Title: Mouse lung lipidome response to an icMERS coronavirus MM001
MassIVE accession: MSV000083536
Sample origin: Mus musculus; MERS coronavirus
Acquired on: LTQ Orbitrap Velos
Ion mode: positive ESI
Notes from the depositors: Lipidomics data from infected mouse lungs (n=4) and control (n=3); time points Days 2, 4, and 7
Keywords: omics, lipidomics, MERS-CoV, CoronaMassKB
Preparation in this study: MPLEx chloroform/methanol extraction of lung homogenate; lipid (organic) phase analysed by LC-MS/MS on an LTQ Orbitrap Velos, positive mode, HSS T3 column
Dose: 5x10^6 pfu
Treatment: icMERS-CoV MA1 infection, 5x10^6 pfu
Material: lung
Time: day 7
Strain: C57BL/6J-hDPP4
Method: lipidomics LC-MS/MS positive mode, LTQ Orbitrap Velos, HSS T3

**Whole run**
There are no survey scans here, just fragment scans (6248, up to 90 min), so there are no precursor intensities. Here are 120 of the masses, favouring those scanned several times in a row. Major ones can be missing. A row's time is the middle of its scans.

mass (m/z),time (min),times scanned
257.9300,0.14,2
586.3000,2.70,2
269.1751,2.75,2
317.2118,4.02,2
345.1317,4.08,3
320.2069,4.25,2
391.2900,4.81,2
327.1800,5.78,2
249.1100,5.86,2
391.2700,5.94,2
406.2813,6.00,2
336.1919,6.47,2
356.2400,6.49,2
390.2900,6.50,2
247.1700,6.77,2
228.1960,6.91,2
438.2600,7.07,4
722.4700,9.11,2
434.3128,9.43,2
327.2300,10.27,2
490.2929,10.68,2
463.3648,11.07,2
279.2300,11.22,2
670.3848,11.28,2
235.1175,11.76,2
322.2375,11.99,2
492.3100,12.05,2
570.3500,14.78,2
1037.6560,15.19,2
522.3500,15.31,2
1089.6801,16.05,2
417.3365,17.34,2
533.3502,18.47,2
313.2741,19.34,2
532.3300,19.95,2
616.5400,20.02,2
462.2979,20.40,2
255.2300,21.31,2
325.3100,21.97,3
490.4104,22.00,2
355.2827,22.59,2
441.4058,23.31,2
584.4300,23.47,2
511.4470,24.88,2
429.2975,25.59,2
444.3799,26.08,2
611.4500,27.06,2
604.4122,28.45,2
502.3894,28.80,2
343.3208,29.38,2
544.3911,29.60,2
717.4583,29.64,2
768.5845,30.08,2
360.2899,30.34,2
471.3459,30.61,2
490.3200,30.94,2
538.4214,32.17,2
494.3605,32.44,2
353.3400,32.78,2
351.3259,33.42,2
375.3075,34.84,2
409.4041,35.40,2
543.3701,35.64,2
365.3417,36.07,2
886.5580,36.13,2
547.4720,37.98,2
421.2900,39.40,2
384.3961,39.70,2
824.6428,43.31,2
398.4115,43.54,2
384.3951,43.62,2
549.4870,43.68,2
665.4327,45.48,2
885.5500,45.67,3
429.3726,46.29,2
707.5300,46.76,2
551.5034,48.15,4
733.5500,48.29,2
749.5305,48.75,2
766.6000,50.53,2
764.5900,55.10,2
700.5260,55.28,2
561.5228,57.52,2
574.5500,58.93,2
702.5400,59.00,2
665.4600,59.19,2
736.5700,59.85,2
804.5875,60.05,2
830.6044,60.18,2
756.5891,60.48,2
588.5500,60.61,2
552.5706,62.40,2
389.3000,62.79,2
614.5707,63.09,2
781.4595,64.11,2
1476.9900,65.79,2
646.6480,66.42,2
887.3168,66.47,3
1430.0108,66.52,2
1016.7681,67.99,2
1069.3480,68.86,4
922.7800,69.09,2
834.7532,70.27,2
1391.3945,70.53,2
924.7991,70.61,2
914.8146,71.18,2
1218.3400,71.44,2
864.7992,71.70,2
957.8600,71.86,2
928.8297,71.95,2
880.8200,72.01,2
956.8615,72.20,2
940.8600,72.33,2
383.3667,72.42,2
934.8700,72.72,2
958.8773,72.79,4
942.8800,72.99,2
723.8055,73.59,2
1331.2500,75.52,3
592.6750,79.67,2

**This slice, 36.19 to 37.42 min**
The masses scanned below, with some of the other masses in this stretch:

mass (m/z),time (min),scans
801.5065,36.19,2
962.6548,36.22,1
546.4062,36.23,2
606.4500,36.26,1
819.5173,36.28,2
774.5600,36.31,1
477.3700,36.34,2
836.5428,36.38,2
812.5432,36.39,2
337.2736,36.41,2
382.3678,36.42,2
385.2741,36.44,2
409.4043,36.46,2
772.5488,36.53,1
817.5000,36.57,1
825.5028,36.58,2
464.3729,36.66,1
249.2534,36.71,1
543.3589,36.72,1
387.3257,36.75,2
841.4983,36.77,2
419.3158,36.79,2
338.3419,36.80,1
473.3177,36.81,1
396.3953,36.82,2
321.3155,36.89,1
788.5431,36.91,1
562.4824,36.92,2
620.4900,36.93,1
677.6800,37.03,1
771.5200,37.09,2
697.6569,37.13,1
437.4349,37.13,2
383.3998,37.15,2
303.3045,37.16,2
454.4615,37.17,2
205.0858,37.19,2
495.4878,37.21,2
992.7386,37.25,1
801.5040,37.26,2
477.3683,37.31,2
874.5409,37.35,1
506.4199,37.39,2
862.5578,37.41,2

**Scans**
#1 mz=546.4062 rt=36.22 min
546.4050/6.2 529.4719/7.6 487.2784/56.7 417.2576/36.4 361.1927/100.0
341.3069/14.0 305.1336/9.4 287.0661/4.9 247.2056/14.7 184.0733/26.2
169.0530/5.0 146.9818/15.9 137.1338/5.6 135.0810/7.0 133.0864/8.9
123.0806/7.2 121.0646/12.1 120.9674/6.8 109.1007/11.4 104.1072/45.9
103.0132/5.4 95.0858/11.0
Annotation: Small ions: 104.1072 C5H14NO+, 95.0858 C7H11+. Possible markers: 104.1072 (choline).

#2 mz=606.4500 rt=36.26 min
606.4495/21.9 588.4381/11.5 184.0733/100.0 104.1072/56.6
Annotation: LPC 24:1, C32H64NO7P, [M+H]+; lysophosphatidylcholine by its class-specific fragments.
Assigned peaks:
- 104.1072: C5H14NO+
- 184.0733: C5H15NO4P+
- 588.4381: C32H63NO6P+ (loss of H2O)
- 606.4495: precursor

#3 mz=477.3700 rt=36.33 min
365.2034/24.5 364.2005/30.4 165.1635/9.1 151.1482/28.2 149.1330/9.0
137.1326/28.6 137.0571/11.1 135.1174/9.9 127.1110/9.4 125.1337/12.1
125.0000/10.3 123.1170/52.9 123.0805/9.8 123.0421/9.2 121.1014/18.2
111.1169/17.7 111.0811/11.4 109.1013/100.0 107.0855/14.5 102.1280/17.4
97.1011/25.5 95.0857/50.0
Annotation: Small ions: 165.1635 C12H21+, 151.1482 C11H19+, 149.1330 C11H17+, 137.1326 C10H17+, 135.1174 C10H15+, 125.1337 C9H17+, 123.1170 C9H15+, 121.1014 C9H13+, 111.1169 C8H15+, 111.0811 C7H11O+, 109.1013 C8H13+, 107.0855 C8H11+, 102.1280 C6H16N+, 97.1011 C7H13+, 95.0857 C7H11+. Ranked ion formulas (unconfirmed): C28H49N2O4+ 0.15.

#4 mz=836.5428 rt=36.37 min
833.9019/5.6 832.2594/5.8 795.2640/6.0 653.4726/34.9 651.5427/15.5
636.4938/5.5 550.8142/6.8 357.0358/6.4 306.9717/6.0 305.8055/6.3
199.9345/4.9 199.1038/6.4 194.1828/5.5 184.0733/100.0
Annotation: Ion formula probably C46H79NO10P+.
Assigned peaks:
- 184.0733: C5H15NO4P+

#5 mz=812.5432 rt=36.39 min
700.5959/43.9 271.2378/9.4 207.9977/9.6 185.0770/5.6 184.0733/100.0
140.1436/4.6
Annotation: Ion C44H79NO10P+, likely [M+H]+ of C44H78NO10P; structure open. A better scan would help confirm this.
Assigned peaks:
- 140.1436: C9H18N+
- 184.0733: C5H15NO4P+

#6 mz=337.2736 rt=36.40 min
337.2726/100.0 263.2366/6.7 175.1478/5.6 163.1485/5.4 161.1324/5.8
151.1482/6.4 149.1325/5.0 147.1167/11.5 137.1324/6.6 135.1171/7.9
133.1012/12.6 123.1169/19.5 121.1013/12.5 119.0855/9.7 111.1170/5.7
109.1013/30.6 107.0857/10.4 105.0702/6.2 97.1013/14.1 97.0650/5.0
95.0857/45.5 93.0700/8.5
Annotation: Probably MG 18:2, C21H38O4, as [M+H-H2O]+.
Assigned peaks:
- 93.0700: C7H9+
- 95.0857: C7H11+
- 97.0650: C6H9O+
- 97.1013: C7H13+
- 105.0702: C8H9+
- 107.0857: C8H11+
- 109.1013: C8H13+
- 111.1170: C8H15+
- 119.0855: C9H11+
- 121.1013: C9H13+
- 123.1169: C9H15+
- 133.1012: C10H13+
- 135.1171: C10H15+
- 137.1324: C10H17+
- 147.1167: C11H15+
- 149.1325: C11H17+
- 151.1482: C11H19+
- 161.1324: C12H17+
- 163.1485: C12H19+
- 175.1478: C13H19+
- 263.2366: C18H31O+ (loss of C3H6O2)
- 337.2726: precursor

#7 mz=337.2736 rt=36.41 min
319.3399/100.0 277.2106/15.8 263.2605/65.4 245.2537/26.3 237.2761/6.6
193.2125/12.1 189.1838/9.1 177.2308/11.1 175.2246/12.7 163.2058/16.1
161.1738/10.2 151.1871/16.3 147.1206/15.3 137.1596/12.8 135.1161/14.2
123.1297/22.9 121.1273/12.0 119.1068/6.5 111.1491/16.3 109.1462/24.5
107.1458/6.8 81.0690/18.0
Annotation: Ion formula probably C21H37O3+. Much of the strong signal is not assigned to this ion.

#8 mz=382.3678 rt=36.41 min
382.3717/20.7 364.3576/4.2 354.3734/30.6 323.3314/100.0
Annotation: Ion formula probably C24H48NO2+.
Assigned peaks:
- 323.3314: C22H43O+ (loss of C2H5NO)
- 354.3734: C23H48NO+ (loss of CO)
- 364.3576: C24H46NO+ (loss of H2O)
- 382.3717: precursor

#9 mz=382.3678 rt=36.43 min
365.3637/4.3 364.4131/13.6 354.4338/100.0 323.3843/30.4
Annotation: Ion formula probably C24H48NO2+. A better scan would help confirm this. Much of the strong signal is not assigned to this ion.

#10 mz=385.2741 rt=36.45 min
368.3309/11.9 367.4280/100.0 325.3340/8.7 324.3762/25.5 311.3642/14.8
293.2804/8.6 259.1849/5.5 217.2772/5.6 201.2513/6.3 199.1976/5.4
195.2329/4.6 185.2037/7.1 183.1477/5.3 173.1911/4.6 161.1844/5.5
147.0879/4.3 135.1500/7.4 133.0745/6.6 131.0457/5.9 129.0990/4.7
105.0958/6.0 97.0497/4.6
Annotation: Ion formula C25H37O3+; adduct and structure open. A better scan would help confirm this. Much of the strong signal is not assigned to this ion.

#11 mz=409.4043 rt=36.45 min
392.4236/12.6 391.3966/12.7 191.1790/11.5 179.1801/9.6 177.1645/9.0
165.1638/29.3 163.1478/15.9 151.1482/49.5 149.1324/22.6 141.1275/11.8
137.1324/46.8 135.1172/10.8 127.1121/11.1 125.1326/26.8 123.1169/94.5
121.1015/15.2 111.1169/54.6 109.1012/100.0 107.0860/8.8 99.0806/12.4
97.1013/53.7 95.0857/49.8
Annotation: Ion C27H53O2+, likely [M+H]+ of C27H52O2; structure open.
Assigned peaks:
- 95.0857: C7H11+
- 97.1013: C7H13+
- 99.0806: C6H11O+
- 107.0860: C8H11+
- 109.1012: C8H13+
- 111.1169: C8H15+
- 121.1015: C9H13+
- 123.1169: C9H15+
- 125.1326: C9H17+
- 127.1121: C8H15O+
- 135.1172: C10H15+
- 137.1324: C10H17+
- 141.1275: C9H17O+
- 149.1324: C11H17+
- 151.1482: C11H19+
- 163.1478: C12H19+
- 165.1638: C12H21+
- 177.1645: C13H21+
- 179.1801: C13H23+
- 191.1790: C14H23+
- 391.3966: C27H51O+ (loss of H2O)

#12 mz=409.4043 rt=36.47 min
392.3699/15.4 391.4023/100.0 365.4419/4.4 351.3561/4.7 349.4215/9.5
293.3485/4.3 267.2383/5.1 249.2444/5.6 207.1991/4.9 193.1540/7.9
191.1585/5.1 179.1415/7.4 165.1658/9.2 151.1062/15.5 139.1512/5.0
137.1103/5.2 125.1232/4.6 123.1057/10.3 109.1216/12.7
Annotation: Ion formula C27H53O2+; adduct and structure open. A better scan would help confirm this. Much of the strong signal is not assigned to this ion.

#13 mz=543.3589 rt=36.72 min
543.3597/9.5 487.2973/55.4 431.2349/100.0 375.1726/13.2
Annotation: Ion C33H52O4P+, likely [M+H]+ of C33H51O4P; structure open.
Assigned peaks:
- 375.1726: C21H28O4P+
- 431.2349: C25H36O4P+
- 487.2973: C29H44O4P+ (loss of C4H8)
- 543.3597: precursor
Ranked candidates for C33H51O4P [M+H]+:
- CCC(C)OP1(=O)Oc2c(cc(C(C)(C)C)cc2C(C)(C)C)Cc2cc(C(C)(C)C)cc(C(C)(C)C)c2O1, p=14%
- something else, p=86%

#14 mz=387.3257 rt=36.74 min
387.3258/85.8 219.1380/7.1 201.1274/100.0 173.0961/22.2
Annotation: Ion formula probably C26H43O2+.
Assigned peaks:
- 173.0961: C12H13O+
- 201.1274: C14H17O+
- 219.1380: C14H19O2+
- 387.3258: precursor

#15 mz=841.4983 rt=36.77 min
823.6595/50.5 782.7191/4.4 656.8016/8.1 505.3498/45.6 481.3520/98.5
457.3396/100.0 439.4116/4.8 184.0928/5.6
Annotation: Ion C46H75NaO10P+, likely [M+Na]+ of C46H75O10P; structure open. Class: Glycerophospholipids. A better scan would help confirm this.
Assigned peaks:
- 439.4116: C28H55O3+
- 457.3396: C24H51NaO4P+

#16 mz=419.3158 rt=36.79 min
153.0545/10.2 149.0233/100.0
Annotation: Ion C26H43O4+, likely [M+H]+ of C26H42O4; structure open. Class: Benzene and substituted derivatives.
Assigned peaks:
- 149.0233: C8H5O3+
- 153.0545: C8H9O3+

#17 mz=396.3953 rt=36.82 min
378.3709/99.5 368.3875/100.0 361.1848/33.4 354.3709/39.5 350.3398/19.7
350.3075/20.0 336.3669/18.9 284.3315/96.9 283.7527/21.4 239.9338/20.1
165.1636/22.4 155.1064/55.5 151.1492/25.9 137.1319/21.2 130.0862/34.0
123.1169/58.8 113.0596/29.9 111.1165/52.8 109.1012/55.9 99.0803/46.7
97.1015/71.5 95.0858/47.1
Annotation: Small ions: 165.1636 C12H21+, 151.1492 C11H19+, 123.1169 C9H15+, 111.1165 C8H15+, 109.1012 C8H13+, 97.1015 C7H13+, 95.0858 C7H11+.

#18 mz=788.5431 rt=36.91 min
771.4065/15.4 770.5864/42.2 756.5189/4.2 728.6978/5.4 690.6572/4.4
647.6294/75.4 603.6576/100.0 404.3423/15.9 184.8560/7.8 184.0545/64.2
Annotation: Ion formula probably C42H79NO10P+. Much of the strong signal is not assigned to this ion.

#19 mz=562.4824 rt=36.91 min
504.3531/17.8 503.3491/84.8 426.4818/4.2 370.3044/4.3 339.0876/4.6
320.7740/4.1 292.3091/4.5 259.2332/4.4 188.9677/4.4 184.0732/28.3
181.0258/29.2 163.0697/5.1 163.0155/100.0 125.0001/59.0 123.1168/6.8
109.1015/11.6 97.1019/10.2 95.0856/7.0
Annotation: Small ions: 123.1168 C9H15+, 109.1015 C8H13+, 97.1019 C7H13+, 95.0856 C7H11+.

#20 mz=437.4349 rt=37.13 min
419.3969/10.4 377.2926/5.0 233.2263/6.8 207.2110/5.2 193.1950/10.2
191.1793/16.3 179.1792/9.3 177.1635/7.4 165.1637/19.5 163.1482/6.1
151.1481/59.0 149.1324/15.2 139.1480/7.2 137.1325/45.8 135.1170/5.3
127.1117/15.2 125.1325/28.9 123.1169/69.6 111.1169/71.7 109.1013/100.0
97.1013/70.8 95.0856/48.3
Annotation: Ion C29H57O2+, likely [M+H]+ of C29H56O2; structure open.
Assigned peaks:
- 95.0856: C7H11+
- 97.1013: C7H13+
- 109.1013: C8H13+
- 111.1169: C8H15+
- 123.1169: C9H15+
- 125.1325: C9H17+
- 127.1117: C8H15O+
- 135.1170: C10H15+
- 137.1325: C10H17+
- 139.1480: C10H19+
- 149.1324: C11H17+
- 151.1481: C11H19+
- 163.1482: C12H19+
- 165.1637: C12H21+
- 177.1635: C13H21+
- 179.1792: C13H23+
- 191.1793: C14H23+
- 193.1950: C14H25+
- 207.2110: C15H27+
- 233.2263: C17H29+

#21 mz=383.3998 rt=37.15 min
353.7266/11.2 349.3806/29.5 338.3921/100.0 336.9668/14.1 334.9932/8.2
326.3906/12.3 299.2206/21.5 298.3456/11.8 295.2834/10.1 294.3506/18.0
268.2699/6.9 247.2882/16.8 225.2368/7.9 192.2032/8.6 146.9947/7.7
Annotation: Ion formula C24H51N2O+; adduct and structure open. A better scan would help confirm this.

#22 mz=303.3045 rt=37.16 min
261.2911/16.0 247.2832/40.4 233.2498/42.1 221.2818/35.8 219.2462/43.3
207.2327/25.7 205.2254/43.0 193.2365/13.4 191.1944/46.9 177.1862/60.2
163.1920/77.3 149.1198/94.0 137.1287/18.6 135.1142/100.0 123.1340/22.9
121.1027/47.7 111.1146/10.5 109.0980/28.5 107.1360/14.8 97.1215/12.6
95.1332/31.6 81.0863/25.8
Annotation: Ion formula C22H39+; adduct and structure open. A better scan would help confirm this. Much of the strong signal is not assigned to this ion.

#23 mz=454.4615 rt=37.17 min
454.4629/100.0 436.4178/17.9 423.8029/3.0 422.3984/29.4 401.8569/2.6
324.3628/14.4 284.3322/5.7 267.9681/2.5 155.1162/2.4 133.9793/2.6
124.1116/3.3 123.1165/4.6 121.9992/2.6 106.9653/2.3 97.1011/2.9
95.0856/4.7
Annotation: Ion formula probably C29H60NO2+. A better scan would help confirm this.

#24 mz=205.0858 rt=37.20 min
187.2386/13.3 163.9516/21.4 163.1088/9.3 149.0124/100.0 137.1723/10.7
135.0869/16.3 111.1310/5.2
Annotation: Ion formula C12H13O3+; adduct and structure open. A better scan would help confirm this. Much of the strong signal is not assigned to this ion.

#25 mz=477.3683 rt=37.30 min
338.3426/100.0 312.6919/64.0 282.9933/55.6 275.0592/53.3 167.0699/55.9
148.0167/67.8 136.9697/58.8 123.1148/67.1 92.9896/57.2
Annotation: Ion formula probably C28H49N2O4+. This ion alone may not settle the call.

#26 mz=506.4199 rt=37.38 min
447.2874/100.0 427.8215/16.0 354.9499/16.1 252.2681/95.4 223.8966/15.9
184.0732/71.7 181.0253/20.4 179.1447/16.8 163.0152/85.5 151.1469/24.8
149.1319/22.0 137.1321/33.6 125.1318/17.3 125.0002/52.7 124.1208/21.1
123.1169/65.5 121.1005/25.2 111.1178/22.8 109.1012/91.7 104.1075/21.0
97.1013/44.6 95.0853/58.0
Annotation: Small ions: 137.1321 C10H17+, 125.1318 C9H17+, 123.1169 C9H15+, 111.1178 C8H15+, 109.1012 C8H13+, 104.1075 C5H14NO+, 97.1013 C7H13+, 95.0853 C7H11+. Possible markers: 104.1075 (choline).

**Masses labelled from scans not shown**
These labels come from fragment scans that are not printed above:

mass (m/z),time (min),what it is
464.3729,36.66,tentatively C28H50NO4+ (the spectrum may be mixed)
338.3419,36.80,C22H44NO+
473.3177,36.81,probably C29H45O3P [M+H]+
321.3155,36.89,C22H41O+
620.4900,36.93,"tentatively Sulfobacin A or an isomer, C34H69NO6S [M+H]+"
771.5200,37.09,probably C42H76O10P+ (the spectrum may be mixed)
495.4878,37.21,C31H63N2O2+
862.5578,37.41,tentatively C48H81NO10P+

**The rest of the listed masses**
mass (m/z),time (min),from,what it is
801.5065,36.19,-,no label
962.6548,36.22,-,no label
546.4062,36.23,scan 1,no label
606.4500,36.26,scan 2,"LPC 24:1, C32H64NO7P [M+H]+"
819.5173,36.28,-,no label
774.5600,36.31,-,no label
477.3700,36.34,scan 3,no label
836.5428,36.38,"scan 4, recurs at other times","tentatively C46H79NO10P+ (perhaps background, or a peak's tail)"
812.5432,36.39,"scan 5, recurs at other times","probably C44H78NO10P [M+H]+ (perhaps background, or a peak's tail)"
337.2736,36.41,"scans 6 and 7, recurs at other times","likely MG 18:2, C21H38O4 [M+H-H2O]+ (perhaps background, or a peak's tail)"
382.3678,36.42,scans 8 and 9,tentatively C24H48NO2+
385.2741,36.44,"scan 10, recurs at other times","probably C25H37O3+ (the spectrum may be mixed) (perhaps background, or a peak's tail)"
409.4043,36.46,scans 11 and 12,probably C27H52O2 [M+H]+
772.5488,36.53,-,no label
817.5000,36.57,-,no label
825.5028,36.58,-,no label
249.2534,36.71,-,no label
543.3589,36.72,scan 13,probably C33H51O4P [M+H]+
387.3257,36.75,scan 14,tentatively C26H43O2+
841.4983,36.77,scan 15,probably C46H75O10P [M+Na]+
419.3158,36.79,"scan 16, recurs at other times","probably C26H42O4 [M+H]+ (perhaps background, or a peak's tail)"
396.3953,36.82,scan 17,no label
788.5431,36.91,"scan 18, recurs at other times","tentatively C42H79NO10P+ (the spectrum may be mixed) (perhaps background, or a peak's tail)"
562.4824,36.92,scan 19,no label
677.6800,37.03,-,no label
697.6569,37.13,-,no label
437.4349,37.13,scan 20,probably C29H56O2 [M+H]+
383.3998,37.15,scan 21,probably C24H51N2O+
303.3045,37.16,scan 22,probably C22H39+ (the spectrum may be mixed)
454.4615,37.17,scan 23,tentatively C29H60NO2+
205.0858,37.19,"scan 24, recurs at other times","probably C12H13O3+ (the spectrum may be mixed) (perhaps background, or a peak's tail)"
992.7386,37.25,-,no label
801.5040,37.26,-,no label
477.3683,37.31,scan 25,tentatively C28H49N2O4+
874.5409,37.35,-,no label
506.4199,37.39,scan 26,no label